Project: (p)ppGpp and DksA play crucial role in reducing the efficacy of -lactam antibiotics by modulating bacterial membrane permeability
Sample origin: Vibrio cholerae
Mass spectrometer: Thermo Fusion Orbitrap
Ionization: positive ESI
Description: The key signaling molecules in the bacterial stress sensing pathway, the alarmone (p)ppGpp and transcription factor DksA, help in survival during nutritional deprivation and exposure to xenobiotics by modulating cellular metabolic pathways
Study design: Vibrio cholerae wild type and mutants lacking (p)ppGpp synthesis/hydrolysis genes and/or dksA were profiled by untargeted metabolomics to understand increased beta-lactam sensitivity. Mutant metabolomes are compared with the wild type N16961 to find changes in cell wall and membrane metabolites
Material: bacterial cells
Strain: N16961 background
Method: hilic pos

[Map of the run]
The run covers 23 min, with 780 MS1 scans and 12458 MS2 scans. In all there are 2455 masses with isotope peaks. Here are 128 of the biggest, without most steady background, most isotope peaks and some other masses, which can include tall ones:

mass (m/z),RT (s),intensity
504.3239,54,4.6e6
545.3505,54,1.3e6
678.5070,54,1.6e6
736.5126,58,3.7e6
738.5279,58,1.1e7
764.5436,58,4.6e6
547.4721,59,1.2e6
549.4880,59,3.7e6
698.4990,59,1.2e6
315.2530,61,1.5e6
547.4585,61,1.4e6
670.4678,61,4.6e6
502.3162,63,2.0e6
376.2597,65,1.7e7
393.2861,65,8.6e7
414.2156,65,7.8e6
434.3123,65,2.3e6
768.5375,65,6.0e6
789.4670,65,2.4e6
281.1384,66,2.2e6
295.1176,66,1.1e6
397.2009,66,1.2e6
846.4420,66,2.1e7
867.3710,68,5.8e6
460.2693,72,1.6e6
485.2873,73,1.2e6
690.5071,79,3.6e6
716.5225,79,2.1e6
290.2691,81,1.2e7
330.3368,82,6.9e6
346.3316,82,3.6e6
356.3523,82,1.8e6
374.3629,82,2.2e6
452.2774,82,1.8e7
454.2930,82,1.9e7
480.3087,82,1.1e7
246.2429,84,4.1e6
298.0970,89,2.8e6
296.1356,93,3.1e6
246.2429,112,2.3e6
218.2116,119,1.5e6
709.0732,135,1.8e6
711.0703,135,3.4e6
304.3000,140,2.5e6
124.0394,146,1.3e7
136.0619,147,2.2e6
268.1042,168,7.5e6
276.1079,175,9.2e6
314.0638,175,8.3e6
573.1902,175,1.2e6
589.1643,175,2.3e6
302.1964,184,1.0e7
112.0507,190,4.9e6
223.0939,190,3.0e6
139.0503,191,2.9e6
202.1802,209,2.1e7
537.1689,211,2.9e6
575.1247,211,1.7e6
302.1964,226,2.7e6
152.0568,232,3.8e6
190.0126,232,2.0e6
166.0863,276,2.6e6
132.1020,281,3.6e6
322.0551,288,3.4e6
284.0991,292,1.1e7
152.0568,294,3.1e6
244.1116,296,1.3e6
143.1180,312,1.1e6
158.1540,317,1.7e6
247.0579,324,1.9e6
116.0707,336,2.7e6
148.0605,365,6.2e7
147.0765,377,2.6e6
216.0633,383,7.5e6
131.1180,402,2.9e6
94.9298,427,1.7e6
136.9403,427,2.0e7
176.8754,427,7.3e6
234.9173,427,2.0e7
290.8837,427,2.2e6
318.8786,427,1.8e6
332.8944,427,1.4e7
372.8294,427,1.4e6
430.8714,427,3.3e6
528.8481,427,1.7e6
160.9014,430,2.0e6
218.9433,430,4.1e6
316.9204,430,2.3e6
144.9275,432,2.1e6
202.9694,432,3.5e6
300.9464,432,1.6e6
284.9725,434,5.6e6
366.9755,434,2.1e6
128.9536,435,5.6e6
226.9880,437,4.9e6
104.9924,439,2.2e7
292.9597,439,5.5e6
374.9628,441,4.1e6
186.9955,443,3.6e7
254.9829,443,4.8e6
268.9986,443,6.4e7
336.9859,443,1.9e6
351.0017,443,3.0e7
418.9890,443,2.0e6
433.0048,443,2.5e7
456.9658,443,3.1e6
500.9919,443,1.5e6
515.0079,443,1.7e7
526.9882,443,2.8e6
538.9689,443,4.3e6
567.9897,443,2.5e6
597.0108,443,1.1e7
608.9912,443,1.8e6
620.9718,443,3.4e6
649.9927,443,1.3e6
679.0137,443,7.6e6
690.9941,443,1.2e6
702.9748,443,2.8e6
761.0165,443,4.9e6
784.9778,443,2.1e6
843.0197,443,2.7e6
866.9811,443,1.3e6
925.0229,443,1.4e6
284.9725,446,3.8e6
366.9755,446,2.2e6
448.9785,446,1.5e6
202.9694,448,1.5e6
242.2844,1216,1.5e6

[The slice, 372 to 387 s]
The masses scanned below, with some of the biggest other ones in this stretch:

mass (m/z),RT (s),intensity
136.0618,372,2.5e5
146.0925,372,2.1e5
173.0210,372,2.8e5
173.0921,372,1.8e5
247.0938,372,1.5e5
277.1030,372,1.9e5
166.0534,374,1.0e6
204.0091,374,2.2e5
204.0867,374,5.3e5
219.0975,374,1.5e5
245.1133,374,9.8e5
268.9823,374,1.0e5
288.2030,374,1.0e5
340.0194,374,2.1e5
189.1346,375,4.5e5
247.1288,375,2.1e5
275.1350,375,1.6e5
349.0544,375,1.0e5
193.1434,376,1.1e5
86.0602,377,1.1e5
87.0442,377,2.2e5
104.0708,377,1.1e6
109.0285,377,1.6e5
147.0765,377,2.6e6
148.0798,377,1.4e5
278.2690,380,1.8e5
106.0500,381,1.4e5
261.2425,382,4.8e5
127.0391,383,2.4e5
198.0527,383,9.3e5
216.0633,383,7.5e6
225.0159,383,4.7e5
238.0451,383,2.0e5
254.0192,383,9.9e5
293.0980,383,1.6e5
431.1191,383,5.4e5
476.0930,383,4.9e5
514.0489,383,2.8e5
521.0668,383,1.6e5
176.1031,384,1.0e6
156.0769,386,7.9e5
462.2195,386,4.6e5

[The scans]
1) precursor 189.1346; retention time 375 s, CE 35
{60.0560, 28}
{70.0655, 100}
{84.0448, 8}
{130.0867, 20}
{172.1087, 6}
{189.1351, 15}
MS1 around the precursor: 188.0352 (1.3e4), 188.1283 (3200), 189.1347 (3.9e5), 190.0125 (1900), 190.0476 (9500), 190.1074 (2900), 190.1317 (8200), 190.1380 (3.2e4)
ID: Likely Arginine methyl ester, COC(=O)C(N)CCCN=C(N)N or a close isomer (C7H16N4O2, [M+H]+). Class: Carboxylic acids and derivatives.
Peak formulas, by exact mass:
  189.1351 C7H17N4O2+ (precursor)
  172.1087 C7H14N3O2+ (NH3 lost)
  130.0867 C6H12NO2+ (CH5N3 lost)
  84.0448 C4H6NO+
  70.0655 C4H8N+

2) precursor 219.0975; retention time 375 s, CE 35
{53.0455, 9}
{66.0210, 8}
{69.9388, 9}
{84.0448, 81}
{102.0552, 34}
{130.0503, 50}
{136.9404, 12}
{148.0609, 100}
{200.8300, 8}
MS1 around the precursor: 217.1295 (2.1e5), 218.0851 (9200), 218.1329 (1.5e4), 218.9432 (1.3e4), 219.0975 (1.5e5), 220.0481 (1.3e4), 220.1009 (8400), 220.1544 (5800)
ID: Likely Alanine glutamate, CC(N)C(=O)NC(CCC(=O)O)C(=O)O or a close isomer (C8H14N2O5, [M+H]+). Class: Carboxylic acids and derivatives.
Peak formulas, by exact mass:
  148.0609 C5H10NO4+ (C3H5NO lost)
  130.0503 C5H8NO3+ (C3H7NO2 lost)
  102.0552 C4H8NO2+
  84.0448 C4H6NO+

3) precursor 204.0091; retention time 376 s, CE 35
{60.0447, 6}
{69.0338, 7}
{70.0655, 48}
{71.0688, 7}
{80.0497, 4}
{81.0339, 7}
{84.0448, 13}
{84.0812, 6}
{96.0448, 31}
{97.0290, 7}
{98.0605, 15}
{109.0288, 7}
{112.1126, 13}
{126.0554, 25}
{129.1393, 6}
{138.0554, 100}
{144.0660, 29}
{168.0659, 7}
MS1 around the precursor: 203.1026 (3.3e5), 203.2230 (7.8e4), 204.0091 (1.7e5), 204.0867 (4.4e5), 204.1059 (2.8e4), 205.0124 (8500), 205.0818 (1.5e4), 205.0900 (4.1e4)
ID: Ion formula C5H11KNO3S+; adduct and structure open. Another ion of the same compound would help confirm this. Some main peaks are unassigned, so the spectrum may be mixed. The spectrum may be mixed.

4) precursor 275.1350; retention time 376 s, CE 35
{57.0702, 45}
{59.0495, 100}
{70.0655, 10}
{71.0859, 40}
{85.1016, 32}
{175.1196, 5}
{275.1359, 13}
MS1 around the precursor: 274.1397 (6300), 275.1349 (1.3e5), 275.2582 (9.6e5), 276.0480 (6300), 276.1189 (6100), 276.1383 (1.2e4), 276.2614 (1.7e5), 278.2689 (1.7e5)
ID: Ion C10H19N4O5+, likely [M+H]+ of C10H18N4O5; structure open. Class: Carboxylic acids and derivatives. A better scan would help confirm this. The spectrum may be mixed.
Peak formulas, by exact mass:
  275.1359 C10H19N4O5+ (precursor)
  175.1196 C6H15N4O2+
  85.1016 C6H13+
  71.0859 C5H11+
  70.0655 C4H8N+
  59.0495 C3H7O+
  57.0702 C4H9+

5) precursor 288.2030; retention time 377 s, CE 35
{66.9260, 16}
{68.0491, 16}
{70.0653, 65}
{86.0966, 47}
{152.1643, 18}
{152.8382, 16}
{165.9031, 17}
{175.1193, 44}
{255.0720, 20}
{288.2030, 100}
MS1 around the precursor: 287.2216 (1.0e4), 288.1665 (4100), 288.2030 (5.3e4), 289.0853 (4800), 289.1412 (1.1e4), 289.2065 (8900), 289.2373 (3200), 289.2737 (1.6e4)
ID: Tentative composition C12H26N5O3+. Class: Carboxylic acids and derivatives.
Structure candidates for C12H25N5O3 [M+H]+, most likely first:
  14% LR dipeptide, CC(C)CC(N)C(=O)NC(CCCN=C(N)N)C(=O)O
  3% isoleucylarginine, CCC(C)C(N)C(=O)NC(CCCN=C(N)N)C(=O)O
  83% other
Peak formulas, by exact mass:
  288.2030 C12H26N5O3+ (precursor)
  175.1193 C6H15N4O2+
  86.0966 C5H12N+
  70.0653 C4H8N+
  68.0491 C4H6N+

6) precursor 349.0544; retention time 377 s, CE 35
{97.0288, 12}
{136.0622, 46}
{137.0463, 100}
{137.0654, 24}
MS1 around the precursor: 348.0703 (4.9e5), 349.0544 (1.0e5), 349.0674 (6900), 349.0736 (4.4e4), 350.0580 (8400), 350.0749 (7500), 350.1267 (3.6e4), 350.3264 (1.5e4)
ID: No annotation.

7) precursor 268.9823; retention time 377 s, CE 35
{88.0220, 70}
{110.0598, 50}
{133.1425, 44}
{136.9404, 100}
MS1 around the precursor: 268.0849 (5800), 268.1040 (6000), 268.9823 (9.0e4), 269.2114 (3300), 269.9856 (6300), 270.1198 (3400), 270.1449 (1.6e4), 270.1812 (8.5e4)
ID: Tentative composition C5H11KO8P+. Another ion of the same compound would help confirm this. Some main peaks are unassigned, so the spectrum may be mixed.

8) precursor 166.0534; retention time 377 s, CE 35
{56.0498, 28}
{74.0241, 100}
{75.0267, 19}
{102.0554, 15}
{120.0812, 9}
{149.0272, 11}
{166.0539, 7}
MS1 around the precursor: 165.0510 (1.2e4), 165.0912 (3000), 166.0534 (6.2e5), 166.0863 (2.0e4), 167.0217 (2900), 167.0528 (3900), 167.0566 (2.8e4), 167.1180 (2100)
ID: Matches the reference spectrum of Methionine sulfoxide. Formula C5H11NO3S, ion [M+H]+, structure CS(=O)CCC(N)C(=O)O. (Organic acids and derivatives / Carboxylic acids and derivatives).
Peak formulas, by exact mass:
  166.0539 C5H12NO3S+ (precursor)
  149.0272 C5H9O3S+ (NH3 lost)
  102.0554 C4H8NO2+ (CH4OS lost)
  74.0241 C2H4NO2+ (C3H8OS lost)
  56.0498 C3H6N+

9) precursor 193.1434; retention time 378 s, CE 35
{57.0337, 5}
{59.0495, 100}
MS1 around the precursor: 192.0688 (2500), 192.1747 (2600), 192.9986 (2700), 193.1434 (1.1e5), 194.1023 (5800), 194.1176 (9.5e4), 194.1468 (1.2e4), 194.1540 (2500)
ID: Ion C9H21O4+, likely [M+H]+ of C9H20O4; structure open. Class: Organooxygen compounds.
Structure candidates for C9H20O4 [M+H]+, most likely first:
  19% 2-[2-(2-hydroxypropoxy)propoxy]propan-1-ol, CC(O)COC(C)COC(C)CO
  10% 1-[2-(2-hydroxypropoxy)propoxy]propan-2-ol, CC(O)COCC(C)OCC(C)O
  7% 3-[3-(3-hydroxypropoxy)propoxy]propan-1-ol, OCCCOCCCOCCCO
  64% other
Peak formulas, by exact mass:
  59.0495 C3H7O+
  57.0337 C3H5O+

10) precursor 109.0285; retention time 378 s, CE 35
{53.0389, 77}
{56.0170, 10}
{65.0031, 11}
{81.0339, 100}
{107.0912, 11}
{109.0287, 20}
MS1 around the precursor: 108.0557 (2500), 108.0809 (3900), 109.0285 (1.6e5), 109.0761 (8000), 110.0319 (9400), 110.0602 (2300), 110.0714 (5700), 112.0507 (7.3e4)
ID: Ion C6H5O2+, likely [M+H]+ of C6H4O2; structure open.
Structure candidates for C6H4O2 [M+H]+, most likely first:
  7% 5-oxocyclopenta-1,3-diene-1-carbaldehyde, O=CC1=CC=CC1=O
  4% 1,2-Benzoquinone, O=C1C=CC=CC1=O
  89% other
Peak formulas, by exact mass:
  109.0287 C6H5O2+ (precursor)
  81.0339 C5H5O+ (CO lost)
  65.0031 C4HO+ (C2H4O lost)
  53.0389 C4H5+ (C2O2 lost)

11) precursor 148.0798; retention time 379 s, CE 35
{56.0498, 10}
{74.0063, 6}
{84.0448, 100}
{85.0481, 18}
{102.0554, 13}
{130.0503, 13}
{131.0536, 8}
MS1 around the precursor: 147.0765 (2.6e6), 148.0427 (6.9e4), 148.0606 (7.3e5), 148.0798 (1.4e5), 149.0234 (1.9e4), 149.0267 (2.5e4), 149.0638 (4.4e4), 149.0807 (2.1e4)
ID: [M+H]+ of C5H10N2O3, probably Glutamine, NC(=O)CCC(N)C(=O)O. Class: Carboxylic acids and derivatives. What was isolated is the M+1 isotope of that ion. The spectrum may be mixed.

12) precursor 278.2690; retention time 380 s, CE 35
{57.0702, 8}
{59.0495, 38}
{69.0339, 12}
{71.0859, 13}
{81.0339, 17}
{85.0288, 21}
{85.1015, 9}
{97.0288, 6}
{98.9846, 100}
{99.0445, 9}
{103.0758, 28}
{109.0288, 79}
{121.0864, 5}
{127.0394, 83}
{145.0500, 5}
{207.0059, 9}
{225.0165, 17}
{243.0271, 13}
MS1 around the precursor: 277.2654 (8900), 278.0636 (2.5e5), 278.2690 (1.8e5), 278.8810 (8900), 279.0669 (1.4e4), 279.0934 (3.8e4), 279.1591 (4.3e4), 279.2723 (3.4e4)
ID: Tentative composition C15H36NO3+. The spectrum may be mixed.

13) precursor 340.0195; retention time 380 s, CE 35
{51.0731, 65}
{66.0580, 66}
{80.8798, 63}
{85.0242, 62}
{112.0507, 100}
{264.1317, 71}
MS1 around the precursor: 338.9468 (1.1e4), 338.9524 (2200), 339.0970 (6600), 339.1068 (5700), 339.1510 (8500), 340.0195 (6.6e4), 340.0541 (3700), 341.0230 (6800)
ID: Tentative composition C8H16KNO9P+. Another ion of the same compound would help confirm this. Some main peaks are unassigned, so the spectrum may be mixed.

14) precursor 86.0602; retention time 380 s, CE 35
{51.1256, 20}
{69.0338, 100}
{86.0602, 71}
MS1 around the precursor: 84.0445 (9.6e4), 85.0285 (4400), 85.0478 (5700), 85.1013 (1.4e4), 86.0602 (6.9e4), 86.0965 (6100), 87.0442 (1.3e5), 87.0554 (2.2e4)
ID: [M+H-H2O]+ of C4H9NO2; best candidate, uncertain: gamma-Aminobutyric acid, NCCCC(=O)O. Another ion of the same compound would help confirm this.
Peak formulas, by exact mass:
  86.0602 C4H8NO+ (precursor)
  69.0338 C4H5O+ (NH3 lost)

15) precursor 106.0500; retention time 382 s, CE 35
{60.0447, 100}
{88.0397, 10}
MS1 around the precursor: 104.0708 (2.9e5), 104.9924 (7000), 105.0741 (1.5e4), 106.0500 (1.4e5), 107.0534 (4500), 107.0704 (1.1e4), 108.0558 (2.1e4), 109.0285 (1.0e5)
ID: Ion C3H8NO3+, likely [M+H]+ of C3H7NO3; structure open.
Structure candidates for C3H7NO3 [M+H]+, most likely first:
  37% SERINE, NC(CO)C(=O)O
  6% 1-amino-1,3-dihydroxypropan-2-one, NC(O)C(=O)CO
  4% Isoserine, NCC(O)C(=O)O
  53% other
Peak formulas, by exact mass:
  88.0397 C3H6NO2+ (H2O lost)
  60.0447 C2H6NO+ (CH2O2 lost)

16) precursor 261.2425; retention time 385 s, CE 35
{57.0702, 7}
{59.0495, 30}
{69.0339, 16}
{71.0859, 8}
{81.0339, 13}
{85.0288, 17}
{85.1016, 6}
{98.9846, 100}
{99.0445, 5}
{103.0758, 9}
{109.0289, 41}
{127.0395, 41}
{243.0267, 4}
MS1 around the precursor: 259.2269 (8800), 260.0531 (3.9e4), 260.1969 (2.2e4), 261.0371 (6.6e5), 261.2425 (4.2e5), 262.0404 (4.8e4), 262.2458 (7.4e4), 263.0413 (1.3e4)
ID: Ion formula C15H33O3+; adduct and structure open. A better scan would help confirm this. The spectrum may be mixed.

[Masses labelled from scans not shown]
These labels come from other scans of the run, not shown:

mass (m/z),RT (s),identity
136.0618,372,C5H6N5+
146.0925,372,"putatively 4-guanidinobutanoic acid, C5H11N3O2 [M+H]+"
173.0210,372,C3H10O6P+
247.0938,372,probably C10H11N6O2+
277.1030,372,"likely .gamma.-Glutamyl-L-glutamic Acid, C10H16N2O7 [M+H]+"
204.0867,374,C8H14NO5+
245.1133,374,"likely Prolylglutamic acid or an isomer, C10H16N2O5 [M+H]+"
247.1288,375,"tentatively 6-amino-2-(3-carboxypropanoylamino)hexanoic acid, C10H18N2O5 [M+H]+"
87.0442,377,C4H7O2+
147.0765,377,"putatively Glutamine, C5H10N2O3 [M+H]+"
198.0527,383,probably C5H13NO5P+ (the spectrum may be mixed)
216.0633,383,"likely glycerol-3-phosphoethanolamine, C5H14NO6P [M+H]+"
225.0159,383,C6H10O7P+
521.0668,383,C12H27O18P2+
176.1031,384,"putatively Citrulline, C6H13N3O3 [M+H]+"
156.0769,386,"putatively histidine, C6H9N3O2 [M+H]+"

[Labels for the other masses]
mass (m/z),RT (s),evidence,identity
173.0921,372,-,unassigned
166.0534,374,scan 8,"putatively Methionine sulfoxide, C5H11NO3S [M+H]+"
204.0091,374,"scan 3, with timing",probably [M+K]+ of the molecule that gives 166.0534 (putatively Methionine sulfoxide)
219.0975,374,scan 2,"likely Alanine glutamate or an isomer, C8H14N2O5 [M+H]+"
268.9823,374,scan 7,tentatively C5H11KO8P+ (the spectrum may be mixed)
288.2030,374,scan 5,tentatively C12H26N5O3+
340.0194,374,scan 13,tentatively C8H16KNO9P+ (the spectrum may be mixed)
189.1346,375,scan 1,"likely Arginine methyl ester or an isomer, C7H16N4O2 [M+H]+"
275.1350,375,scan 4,probably C10H18N4O5 [M+H]+ (the spectrum may be mixed)
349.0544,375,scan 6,unassigned
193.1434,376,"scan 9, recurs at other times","probably C9H20O4 [M+H]+ (perhaps background, or a peak's tail)"
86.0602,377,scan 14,"tentatively gamma-Aminobutyric acid, C4H9NO2 [M+H-H2O]+"
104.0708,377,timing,probably [M+H]+ of the molecule that gives 86.0602 (tentatively gamma-Aminobutyric acid)
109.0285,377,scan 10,probably C6H4O2 [M+H]+
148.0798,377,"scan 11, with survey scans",probably an isotope peak of 147.0765
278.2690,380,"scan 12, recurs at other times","tentatively C15H36NO3+ (the spectrum may be mixed) (perhaps background, or a peak's tail)"
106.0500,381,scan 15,probably C3H7NO3 [M+H]+
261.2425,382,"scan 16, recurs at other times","probably C15H33O3+ (the spectrum may be mixed) (perhaps background, or a peak's tail)"
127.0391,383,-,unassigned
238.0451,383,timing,probably [M+Na]+ of the molecule that gives 216.0633 (likely glycerol-3-phosphoethanolamine)
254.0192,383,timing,probably [M+K]+ of the molecule that gives 216.0633 (likely glycerol-3-phosphoethanolamine)
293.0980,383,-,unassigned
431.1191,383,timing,probably [2M+H]+ of the molecule that gives 216.0633 (likely glycerol-3-phosphoethanolamine)
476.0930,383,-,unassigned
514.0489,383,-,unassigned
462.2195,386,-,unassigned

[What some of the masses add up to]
- At 374 s, 2 masses probably come from one molecule, putatively Methionine sulfoxide (C5H11NO3S): 166.0534 [M+H]+ and 204.0091 [M+K]+.
- At 377 s, 2 masses probably come from one molecule, tentatively gamma-Aminobutyric acid (C4H9NO2): 86.0602 [M+H-H2O]+ and 104.0708 [M+H]+.
- At 383 s, 4 masses probably come from one molecule, likely glycerol-3-phosphoethanolamine (C5H14NO6P): 216.0633 [M+H]+, 238.0451 [M+Na]+, 254.0192 [M+K]+ and 431.1191 [2M+H]+.